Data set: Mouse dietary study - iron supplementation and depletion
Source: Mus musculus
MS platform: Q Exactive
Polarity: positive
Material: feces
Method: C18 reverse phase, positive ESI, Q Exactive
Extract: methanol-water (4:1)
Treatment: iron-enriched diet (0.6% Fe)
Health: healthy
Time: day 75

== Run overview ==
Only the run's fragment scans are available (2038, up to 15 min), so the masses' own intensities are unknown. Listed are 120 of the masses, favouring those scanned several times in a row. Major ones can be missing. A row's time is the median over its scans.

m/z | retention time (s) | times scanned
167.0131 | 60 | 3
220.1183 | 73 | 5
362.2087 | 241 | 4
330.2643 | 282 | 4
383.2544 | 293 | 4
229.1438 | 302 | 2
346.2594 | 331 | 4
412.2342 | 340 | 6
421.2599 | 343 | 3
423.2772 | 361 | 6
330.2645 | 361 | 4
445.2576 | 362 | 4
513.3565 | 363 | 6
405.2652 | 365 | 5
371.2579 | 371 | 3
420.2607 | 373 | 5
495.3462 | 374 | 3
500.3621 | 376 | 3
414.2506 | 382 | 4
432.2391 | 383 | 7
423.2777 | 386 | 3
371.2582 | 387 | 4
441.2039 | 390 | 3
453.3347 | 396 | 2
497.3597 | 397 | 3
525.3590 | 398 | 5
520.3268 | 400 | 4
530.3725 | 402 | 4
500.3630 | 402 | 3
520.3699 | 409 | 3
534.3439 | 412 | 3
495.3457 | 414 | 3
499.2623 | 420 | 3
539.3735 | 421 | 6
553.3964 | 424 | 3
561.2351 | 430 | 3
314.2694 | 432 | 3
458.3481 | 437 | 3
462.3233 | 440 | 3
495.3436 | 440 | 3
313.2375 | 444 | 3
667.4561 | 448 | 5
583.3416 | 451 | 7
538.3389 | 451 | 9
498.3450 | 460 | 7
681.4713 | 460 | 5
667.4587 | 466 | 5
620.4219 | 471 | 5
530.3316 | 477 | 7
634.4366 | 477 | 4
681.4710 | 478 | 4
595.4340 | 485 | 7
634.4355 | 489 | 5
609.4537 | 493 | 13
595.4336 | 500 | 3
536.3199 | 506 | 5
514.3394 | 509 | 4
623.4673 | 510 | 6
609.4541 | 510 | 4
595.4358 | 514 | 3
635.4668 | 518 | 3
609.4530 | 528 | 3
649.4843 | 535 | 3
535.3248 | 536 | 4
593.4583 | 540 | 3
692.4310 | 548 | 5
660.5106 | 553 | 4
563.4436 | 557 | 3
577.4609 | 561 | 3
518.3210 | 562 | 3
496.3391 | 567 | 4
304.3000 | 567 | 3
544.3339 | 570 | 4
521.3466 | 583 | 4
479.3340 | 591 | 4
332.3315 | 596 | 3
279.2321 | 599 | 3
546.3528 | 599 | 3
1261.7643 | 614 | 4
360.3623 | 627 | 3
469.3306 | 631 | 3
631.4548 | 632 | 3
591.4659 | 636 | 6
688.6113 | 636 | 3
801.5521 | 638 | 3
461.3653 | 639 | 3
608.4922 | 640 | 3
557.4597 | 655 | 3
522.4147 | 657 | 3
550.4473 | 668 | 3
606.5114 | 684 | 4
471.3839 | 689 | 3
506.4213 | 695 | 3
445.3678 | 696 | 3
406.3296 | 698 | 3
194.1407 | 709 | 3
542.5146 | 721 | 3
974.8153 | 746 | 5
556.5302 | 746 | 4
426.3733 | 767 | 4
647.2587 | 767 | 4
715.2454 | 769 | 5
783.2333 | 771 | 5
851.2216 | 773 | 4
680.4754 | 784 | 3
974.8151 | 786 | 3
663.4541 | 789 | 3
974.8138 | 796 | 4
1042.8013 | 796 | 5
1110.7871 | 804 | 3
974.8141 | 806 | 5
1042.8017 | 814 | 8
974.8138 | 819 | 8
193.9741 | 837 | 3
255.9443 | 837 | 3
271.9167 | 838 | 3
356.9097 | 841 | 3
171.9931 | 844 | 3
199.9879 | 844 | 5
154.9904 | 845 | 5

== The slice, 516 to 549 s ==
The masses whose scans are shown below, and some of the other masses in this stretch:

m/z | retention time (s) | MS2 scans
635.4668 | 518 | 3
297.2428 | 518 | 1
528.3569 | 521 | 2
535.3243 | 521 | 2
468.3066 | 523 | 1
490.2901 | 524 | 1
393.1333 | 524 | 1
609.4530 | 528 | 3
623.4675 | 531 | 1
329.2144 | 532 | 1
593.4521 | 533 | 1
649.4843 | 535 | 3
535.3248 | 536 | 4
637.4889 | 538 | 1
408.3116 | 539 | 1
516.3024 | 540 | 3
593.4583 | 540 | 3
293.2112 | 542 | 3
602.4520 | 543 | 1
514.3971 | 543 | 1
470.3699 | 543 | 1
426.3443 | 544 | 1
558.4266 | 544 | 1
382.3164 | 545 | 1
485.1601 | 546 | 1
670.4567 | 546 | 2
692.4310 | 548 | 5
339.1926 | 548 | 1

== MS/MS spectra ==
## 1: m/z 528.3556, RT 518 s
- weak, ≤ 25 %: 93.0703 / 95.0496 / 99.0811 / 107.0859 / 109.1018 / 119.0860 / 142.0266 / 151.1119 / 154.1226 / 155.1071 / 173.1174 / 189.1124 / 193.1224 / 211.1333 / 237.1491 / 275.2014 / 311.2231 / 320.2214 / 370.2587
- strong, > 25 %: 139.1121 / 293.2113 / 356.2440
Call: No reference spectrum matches. Formula candidates: C28H50NO8+ 0.21. Fragments with one fitting formula: 119.0860 C9H11+, 109.1018 C8H13+, 107.0859 C8H11+, 99.0811 C6H11O+, 95.0496 C6H7O+, 93.0703 C7H9+.

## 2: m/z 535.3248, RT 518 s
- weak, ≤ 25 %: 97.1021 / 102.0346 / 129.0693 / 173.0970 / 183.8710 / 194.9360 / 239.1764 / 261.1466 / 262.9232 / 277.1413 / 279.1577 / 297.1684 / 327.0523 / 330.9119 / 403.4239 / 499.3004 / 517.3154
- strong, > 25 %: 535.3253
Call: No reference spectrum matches. No confident formula. Precursor loses H2O to 517.3154. Fragments with one fitting formula: 102.0346 C7H4N+, 97.1021 C7H13+.

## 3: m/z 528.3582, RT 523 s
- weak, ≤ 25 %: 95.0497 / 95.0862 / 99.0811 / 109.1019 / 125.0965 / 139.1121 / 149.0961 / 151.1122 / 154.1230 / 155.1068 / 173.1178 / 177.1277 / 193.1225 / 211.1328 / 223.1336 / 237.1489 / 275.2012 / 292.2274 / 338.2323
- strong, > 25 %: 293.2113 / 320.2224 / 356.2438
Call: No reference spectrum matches. No confident formula. Fragments with one fitting formula: 125.0965 C8H13O+, 109.1019 C8H13+, 99.0811 C6H11O+, 95.0862 C7H11+, 95.0497 C6H7O+.

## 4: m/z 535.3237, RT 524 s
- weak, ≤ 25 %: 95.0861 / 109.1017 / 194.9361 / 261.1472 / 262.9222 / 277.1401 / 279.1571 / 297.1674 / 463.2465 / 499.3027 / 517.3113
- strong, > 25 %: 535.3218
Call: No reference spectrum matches. No confident formula. Precursor loses 2 H2O to 499.3027. Fragments with one fitting formula: 109.1017 C8H13+, 95.0861 C7H11+.

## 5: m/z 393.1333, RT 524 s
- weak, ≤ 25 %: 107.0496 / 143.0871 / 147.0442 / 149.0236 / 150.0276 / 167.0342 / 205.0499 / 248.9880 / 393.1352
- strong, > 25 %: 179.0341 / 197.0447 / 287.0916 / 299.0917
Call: Likely formula C23H20O6 ([M+H]+, ion C23H21O6+). Estimated probability 1.00. Likely class: Diarylheptanoids.
Candidates for C23H20O6 [M+H]+, with the chance of each: COc1cc(O)c(Cc2ccccc2O)c(O)c1C(=O)C=Cc1ccc(O)cc1, p=0.17; methylphelligrin A, COc1cc2c(c(O)c1Cc1ccccc1O)C(=O)CC(c1ccc(O)cc1)O2, p=0.14; Methylphelligrin B, COc1cc(O)c2c(c1Cc1ccccc1O)OC(c1ccc(O)cc1)CC2=O, p=0.11; COc1cc(O)c(Cc2ccccc2O)c2c1C(=O)CC(c1ccc(O)cc1)O2 (in silico), p=0.10; other, p=0.48
Fragment ions: 107.0496: C7H7O+; 147.0442: C9H7O2+; 149.0236: C8H5O3+; 167.0342: C8H7O4+; 179.0341: C9H7O4+; 197.0447: C9H9O5+; 205.0499: C11H9O4+; 287.0916: C16H15O5+; 299.0917: C17H15O5+; 393.1352: C23H21O6+ (precursor)

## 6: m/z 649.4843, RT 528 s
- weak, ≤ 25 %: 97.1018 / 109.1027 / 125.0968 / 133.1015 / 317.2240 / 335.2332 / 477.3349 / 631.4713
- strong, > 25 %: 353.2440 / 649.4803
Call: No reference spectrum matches. Formula candidates: C34H69N2O7S+ 0.23.

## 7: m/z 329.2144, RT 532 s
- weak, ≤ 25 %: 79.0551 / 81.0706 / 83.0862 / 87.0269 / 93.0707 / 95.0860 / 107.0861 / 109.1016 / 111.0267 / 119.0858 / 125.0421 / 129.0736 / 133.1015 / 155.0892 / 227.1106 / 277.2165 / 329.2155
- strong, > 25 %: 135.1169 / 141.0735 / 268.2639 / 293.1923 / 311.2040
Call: Best ion formula, uncertain: C18H33O3S+. Estimated probability 0.76.
Fragment ions: 79.0551: C6H7+; 81.0706: C6H9+; 83.0862: C6H11+; 87.0269: C4H7S+; 93.0707: C7H9+; 95.0860: C7H11+; 107.0861: C8H11+; 109.1016: C8H13+; 111.0267: C6H7S+; 119.0858: C9H11+; 125.0421: C7H9S+; 129.0736: C7H13S+; 133.1015: C10H13+; 135.1169: C10H15+; 141.0735: C8H13S+; 155.0892: C9H15S+; 227.1106: C12H19O2S+; 277.2165: C18H29O2+; 311.2040: C18H31O2S+; 329.2155: C18H33O3S+ (precursor)

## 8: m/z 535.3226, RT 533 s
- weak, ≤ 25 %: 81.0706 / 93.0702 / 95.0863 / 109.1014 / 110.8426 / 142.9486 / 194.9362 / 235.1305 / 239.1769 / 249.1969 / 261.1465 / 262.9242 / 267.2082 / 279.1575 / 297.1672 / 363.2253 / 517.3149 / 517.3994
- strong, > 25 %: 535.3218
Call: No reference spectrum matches. Formula candidates: C25H47N2O10+ 0.60. The first would be C25H46N2O10 as [M+H]+. If C25H47N2O10+: assigned ions: 517.3149 C25H45N2O9+, 297.1672 C11H25N2O7+, 279.1575 C11H23N2O6+, 267.2082 C15H27N2O2+, 261.1465 C11H21N2O5+, 249.1969 C15H25N2O+, 239.1769 C13H23N2O2+, 235.1305 C9H19N2O5+, 109.1014 C8H13+, 95.0863 C7H11+, 93.0702 C7H9+, 81.0706 C6H9+. Precursor loses H2O to 517.3149.

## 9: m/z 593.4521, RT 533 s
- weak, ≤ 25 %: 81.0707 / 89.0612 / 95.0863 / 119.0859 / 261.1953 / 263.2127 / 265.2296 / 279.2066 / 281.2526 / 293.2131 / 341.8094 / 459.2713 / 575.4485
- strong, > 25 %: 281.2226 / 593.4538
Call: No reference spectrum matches. Formula candidates: C34H61N2O6+ 0.53. If C34H61N2O6+: fragment formulas: 281.2226 C16H29N2O2+, 279.2066 C16H27N2O2+, 263.2127 C16H27N2O+, 95.0863 C7H11+, 81.0707 C6H9+.

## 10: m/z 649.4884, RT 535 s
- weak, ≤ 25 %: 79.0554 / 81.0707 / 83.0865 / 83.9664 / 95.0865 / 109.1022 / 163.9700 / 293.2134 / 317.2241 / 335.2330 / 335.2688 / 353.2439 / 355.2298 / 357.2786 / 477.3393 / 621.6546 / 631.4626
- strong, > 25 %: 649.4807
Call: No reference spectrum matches. No confident formula. Fragments with one fitting formula: 83.0865 C6H11+, 81.0707 C6H9+.

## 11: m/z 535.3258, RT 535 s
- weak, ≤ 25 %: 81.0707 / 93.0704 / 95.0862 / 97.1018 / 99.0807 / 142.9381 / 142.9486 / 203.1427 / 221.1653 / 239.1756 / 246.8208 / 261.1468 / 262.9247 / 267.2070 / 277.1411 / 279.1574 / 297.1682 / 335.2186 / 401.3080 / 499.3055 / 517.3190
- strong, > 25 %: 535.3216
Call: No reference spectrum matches. Formula candidates: C29H44N4NaO4+ 0.13. Precursor loses 2 H2O to 499.3055. Fragments with one fitting formula: 97.1018 C7H13+, 95.0862 C7H11+, 93.0704 C7H9+, 81.0707 C6H9+.

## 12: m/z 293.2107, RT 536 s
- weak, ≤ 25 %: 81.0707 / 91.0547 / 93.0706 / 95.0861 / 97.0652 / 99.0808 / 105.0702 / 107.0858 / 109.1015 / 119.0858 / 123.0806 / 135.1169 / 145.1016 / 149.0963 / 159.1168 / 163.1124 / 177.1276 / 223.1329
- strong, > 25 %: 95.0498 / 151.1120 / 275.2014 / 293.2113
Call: Ion formula C18H29O3+; adduct and structure open. Estimated probability 1.00.
Fragment ions: 81.0707: C6H9+; 91.0547: C7H7+; 93.0706: C7H9+; 95.0498: C6H7O+; 95.0861: C7H11+; 97.0652: C6H9O+; 99.0808: C6H11O+; 105.0702: C8H9+; 107.0858: C8H11+; 109.1015: C8H13+; 119.0858: C9H11+; 123.0806: C8H11O+; 135.1169: C10H15+; 145.1016: C11H13+; 149.0963: C10H13O+; 151.1120: C10H15O+; 159.1168: C12H15+; 163.1124: C11H15O+; 177.1276: C12H17O+; 223.1329: C13H19O3+; 275.2014: C18H27O2+; 293.2113: C18H29O3+ (precursor)

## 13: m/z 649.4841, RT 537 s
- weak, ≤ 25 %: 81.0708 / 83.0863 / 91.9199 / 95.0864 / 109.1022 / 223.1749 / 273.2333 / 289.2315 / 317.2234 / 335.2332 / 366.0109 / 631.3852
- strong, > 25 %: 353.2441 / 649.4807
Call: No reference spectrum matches. Formula candidates: C34H69N2O7S+ 0.16. Fragments with one fitting formula: 95.0864 C7H11+.

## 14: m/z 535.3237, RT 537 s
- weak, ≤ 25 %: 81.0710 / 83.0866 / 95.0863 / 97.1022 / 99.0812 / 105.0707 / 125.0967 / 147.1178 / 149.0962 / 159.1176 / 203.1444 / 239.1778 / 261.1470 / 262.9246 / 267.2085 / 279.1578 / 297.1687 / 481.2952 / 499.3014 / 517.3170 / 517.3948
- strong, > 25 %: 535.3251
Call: Best ion formula, uncertain: C28H48NaO8+. Estimated probability 0.73.
Fragment ions: 81.0710: C6H9+; 83.0866: C6H11+; 95.0863: C7H11+; 97.1022: C7H13+; 99.0812: C6H11O+; 105.0707: C8H9+; 125.0967: C8H13O+; 147.1178: C11H15+; 149.0962: C10H13O+; 159.1176: C12H15+; 203.1444: C14H19O+; 261.1470: C14H22NaO3+; 279.1578: C14H24NaO4+; 297.1687: C14H26NaO5+; 517.3170: C28H46NaO7+; 535.3251: C28H48NaO8+ (precursor)

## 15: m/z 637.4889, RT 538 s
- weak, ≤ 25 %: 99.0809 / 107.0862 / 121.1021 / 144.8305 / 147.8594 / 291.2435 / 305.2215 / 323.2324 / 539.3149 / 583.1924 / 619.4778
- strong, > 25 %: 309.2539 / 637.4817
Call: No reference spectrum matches. No confident formula. Precursor loses H2O to 619.4778. Fragments with one fitting formula: 99.0809 C6H11O+.

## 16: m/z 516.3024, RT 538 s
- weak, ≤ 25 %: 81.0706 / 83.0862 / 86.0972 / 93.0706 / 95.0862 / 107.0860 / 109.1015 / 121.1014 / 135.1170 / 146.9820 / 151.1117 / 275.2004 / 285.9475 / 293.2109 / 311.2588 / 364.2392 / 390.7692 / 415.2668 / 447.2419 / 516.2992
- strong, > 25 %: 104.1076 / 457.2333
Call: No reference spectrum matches. No confident formula. Fragments with one fitting formula: 104.1076 C5H14NO+, 86.0972 C5H12N+.

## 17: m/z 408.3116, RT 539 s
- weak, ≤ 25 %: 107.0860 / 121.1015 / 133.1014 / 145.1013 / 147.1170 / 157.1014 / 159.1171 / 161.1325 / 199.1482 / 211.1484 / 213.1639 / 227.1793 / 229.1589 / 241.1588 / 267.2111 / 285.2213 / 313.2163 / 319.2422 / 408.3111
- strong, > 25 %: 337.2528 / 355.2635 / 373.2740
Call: Likely formula C24H38O4 ([M+NH4]+, ion C24H42NO4+). Estimated probability 0.93.
Candidates for C24H38O4 [M+NH4]+, with the chance of each: 12alpha-hydroxy-3-oxo-5beta-cholan-24-oate, CC(CCC(=O)O)C1CCC2C3CCC4CC(=O)CCC4(C)C3CC(O)C12C, p=0.28; 7alpha-hydroxy-3-oxo-5beta-cholan-24-oate, CC(CCC(=O)O)C1CCC2C3C(O)CC4CC(=O)CCC4(C)C3CCC12C, p=0.21; CC(CCC(=O)O)C1CCC2C3CC(=O)C4CC(O)CCC4(C)C3CCC12C, p=0.03; other, p=0.48
Fragment ions: 213.1639: C16H21+; 319.2422: C24H31+; 337.2528: C24H33O+; 355.2635: C24H35O2+; 373.2740: C24H37O3+; 408.3111: C24H42NO4+ (precursor)

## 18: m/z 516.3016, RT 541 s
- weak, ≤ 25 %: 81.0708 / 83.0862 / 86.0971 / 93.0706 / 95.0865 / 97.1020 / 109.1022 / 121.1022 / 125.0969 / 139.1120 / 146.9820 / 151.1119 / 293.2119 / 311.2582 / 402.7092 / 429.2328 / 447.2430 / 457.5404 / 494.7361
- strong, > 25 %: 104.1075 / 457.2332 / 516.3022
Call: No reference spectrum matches. No confident formula. Fragments with one fitting formula: 104.1075 C5H14NO+, 86.0971 C5H12N+.

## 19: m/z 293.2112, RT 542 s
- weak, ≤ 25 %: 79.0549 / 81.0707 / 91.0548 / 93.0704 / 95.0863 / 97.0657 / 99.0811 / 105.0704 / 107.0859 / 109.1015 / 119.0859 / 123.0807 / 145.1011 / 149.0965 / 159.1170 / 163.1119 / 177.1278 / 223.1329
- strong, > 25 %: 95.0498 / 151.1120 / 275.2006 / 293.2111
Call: Ion formula C18H29O3+; adduct and structure open. Estimated probability 1.00.
Fragment ions: 79.0549: C6H7+; 81.0707: C6H9+; 91.0548: C7H7+; 93.0704: C7H9+; 95.0498: C6H7O+; 95.0863: C7H11+; 97.0657: C6H9O+; 99.0811: C6H11O+; 105.0704: C8H9+; 107.0859: C8H11+; 109.1015: C8H13+; 119.0859: C9H11+; 123.0807: C8H11O+; 145.1011: C11H13+; 149.0965: C10H13O+; 151.1120: C10H15O+; 159.1170: C12H15+; 163.1119: C11H15O+; 177.1278: C12H17O+; 223.1329: C13H19O3+; 275.2006: C18H27O2+; 293.2111: C18H29O3+ (precursor)

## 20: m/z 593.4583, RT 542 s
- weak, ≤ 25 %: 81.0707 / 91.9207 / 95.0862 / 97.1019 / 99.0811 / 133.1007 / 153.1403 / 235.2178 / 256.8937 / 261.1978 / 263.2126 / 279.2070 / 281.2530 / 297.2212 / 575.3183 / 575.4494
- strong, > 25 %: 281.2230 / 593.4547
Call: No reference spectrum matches. No confident formula. Precursor loses H2O to 575.4494. Fragments with one fitting formula: 99.0811 C6H11O+, 95.0862 C7H11+, 81.0707 C6H9+.

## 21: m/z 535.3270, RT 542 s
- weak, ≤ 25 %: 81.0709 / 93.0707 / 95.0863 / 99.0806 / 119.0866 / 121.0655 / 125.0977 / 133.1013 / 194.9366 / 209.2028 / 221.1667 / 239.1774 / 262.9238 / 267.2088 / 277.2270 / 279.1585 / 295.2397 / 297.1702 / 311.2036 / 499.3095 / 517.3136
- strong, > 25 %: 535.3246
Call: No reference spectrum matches. No confident formula. Fragments with one fitting formula: 133.1013 C10H13+, 121.0655 C8H9O+, 119.0866 C9H11+, 95.0863 C7H11+, 93.0707 C7H9+, 81.0709 C6H9+.

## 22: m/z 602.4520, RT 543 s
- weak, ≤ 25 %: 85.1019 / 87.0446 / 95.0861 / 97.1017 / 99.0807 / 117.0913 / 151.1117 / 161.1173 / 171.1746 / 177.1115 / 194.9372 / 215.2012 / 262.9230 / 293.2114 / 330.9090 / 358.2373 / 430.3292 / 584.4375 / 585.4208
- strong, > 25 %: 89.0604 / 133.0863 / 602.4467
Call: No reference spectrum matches. No confident formula. Fragments with one fitting formula: 95.0861 C7H11+, 89.0604 C4H9O2+, 87.0446 C4H7O2+, 85.1019 C6H13+.

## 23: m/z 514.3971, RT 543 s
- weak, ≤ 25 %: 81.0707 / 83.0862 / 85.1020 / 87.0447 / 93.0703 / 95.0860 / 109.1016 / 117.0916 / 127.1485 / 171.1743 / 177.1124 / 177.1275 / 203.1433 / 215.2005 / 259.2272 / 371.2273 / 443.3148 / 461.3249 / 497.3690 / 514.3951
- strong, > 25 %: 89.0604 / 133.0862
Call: [M+NH4]+ of C25H52O9; best candidate, uncertain: CCCCCCCCCOCCOCCOCCOCCOCCOCCOCCOCCO. Estimated probability 0.62.
Candidates for C25H52O9 [M+NH4]+, with the chance of each: CCCCCCCCCOCCOCCOCCOCCOCCOCCOCCOCCO, p=0.62; other, p=0.38
Fragment ions: 81.0707: C6H9+; 85.1020: C6H13+; 87.0447: C4H7O2+; 89.0604: C4H9O2+; 95.0860: C7H11+; 109.1016: C8H13+; 117.0916: C6H13O2+; 133.0862: C6H13O3+; 171.1743: C11H23O+; 177.1124: C8H17O4+; 215.2005: C13H27O2+; 259.2272: C15H31O3+; 371.2273: C16H35O9+; 497.3690: C25H53O9+; 514.3951: C25H56NO9+ (precursor)

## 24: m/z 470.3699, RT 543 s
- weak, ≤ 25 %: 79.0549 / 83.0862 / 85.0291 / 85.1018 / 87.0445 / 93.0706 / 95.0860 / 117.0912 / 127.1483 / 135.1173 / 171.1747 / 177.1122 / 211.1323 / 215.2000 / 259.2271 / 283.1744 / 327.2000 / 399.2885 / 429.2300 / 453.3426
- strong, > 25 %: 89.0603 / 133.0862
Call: [M+NH4]+ of C23H48O8; best candidate, uncertain: CCCCCCCCCOCCOCCOCCOCCOCCOCCOCCO. Estimated probability 0.62.
Candidates for C23H48O8 [M+NH4]+, with the chance of each: CCCCCCCCCOCCOCCOCCOCCOCCOCCOCCO, p=0.62; other, p=0.38
Fragment ions: 85.1018: C6H13+; 89.0603: C4H9O2+; 93.0706: C7H9+; 117.0912: C6H13O2+; 127.1483: C9H19+; 133.0862: C6H13O3+; 135.1173: C10H15+; 171.1747: C11H23O+; 177.1122: C8H17O4+; 453.3426: C23H49O8+

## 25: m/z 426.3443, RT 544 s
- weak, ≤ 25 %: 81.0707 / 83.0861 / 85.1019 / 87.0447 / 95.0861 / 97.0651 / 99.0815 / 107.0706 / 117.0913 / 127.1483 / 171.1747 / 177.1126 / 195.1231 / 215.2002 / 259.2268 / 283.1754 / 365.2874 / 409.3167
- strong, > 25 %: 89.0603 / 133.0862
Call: [M+NH4]+ of C21H44O7; best candidate, uncertain: CCCCCCCCCOCCOCCOCCOCCOCCOCCO. Estimated probability 0.66.
Candidates for C21H44O7 [M+NH4]+, with the chance of each: CCCCCCCCCOCCOCCOCCOCCOCCOCCO, p=0.66; other, p=0.34
Fragment ions: 85.1019: C6H13+; 89.0603: C4H9O2+; 133.0862: C6H13O3+; 171.1747: C11H23O+; 177.1126: C8H17O4+; 215.2002: C13H27O2+; 283.1754: C12H27O7+; 409.3167: C21H45O7+

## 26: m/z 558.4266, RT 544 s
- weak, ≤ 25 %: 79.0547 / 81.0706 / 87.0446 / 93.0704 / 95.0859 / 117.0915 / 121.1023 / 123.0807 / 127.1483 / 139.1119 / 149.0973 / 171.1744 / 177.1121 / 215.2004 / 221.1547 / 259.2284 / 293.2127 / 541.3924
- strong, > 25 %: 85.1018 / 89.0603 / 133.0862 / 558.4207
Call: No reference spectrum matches. No confident formula. Fragments with one fitting formula: 127.1483 C9H19+, 121.1023 C9H13+, 117.0915 C6H13O2+, 95.0859 C7H11+, 93.0704 C7H9+, 89.0603 C4H9O2+, 87.0446 C4H7O2+, 85.1018 C6H13+, 81.0706 C6H9+.

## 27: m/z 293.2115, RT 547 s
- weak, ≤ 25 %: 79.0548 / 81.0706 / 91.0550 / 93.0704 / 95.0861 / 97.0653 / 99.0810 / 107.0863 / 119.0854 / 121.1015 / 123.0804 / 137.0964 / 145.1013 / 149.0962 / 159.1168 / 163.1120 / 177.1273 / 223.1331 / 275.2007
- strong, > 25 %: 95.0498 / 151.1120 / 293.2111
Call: Ion formula C18H29O3+; adduct and structure open. Estimated probability 1.00.
Fragment ions: 79.0548: C6H7+; 81.0706: C6H9+; 91.0550: C7H7+; 93.0704: C7H9+; 95.0498: C6H7O+; 95.0861: C7H11+; 97.0653: C6H9O+; 99.0810: C6H11O+; 107.0863: C8H11+; 119.0854: C9H11+; 121.1015: C9H13+; 123.0804: C8H11O+; 137.0964: C9H13O+; 145.1013: C11H13+; 149.0962: C10H13O+; 151.1120: C10H15O+; 159.1168: C12H15+; 163.1120: C11H15O+; 177.1273: C12H17O+; 223.1331: C13H19O3+; 275.2007: C18H27O2+; 293.2111: C18H29O3+ (precursor)

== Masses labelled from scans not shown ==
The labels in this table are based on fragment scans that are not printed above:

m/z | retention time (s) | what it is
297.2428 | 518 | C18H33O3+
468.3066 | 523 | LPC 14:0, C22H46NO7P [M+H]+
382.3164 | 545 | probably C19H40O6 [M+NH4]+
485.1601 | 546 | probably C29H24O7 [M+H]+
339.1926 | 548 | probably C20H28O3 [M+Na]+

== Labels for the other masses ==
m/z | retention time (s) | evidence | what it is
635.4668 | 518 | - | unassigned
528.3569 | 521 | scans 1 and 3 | unassigned
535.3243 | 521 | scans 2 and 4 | unassigned
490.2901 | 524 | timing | probably [M+Na]+ of the molecule that gives 468.3066 (LPC 14:0)
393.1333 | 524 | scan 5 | probably C23H20O6 [M+H]+
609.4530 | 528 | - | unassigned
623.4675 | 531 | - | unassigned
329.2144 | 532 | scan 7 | tentatively C18H33O3S+
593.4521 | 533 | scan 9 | unassigned
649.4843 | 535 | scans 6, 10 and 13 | unassigned
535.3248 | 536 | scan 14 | tentatively C28H48NaO8+
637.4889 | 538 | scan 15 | unassigned
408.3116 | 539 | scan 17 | probably C24H38O4 [M+NH4]+
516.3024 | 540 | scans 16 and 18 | unassigned
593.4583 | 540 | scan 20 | unassigned
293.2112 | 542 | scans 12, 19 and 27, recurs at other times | C18H29O3+ (perhaps background, or a peak's tail)
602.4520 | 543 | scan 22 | unassigned
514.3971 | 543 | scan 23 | tentatively CCCCCCCCCOCCOCCOCCOCCOCCOCCOCCOCCO, C25H52O9 [M+NH4]+, usually a lab contaminant
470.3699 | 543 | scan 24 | tentatively CCCCCCCCCOCCOCCOCCOCCOCCOCCOCCO, C23H48O8 [M+NH4]+, usually a lab contaminant
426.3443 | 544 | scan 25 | tentatively CCCCCCCCCOCCOCCOCCOCCOCCOCCO, C21H44O7 [M+NH4]+, usually a lab contaminant
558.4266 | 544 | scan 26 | unassigned
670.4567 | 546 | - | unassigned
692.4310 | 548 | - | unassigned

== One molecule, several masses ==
- At 523 s, 2 masses probably come from one molecule, LPC 14:0 (C22H46NO7P): 468.3066 [M+H]+ and 490.2901 [M+Na]+.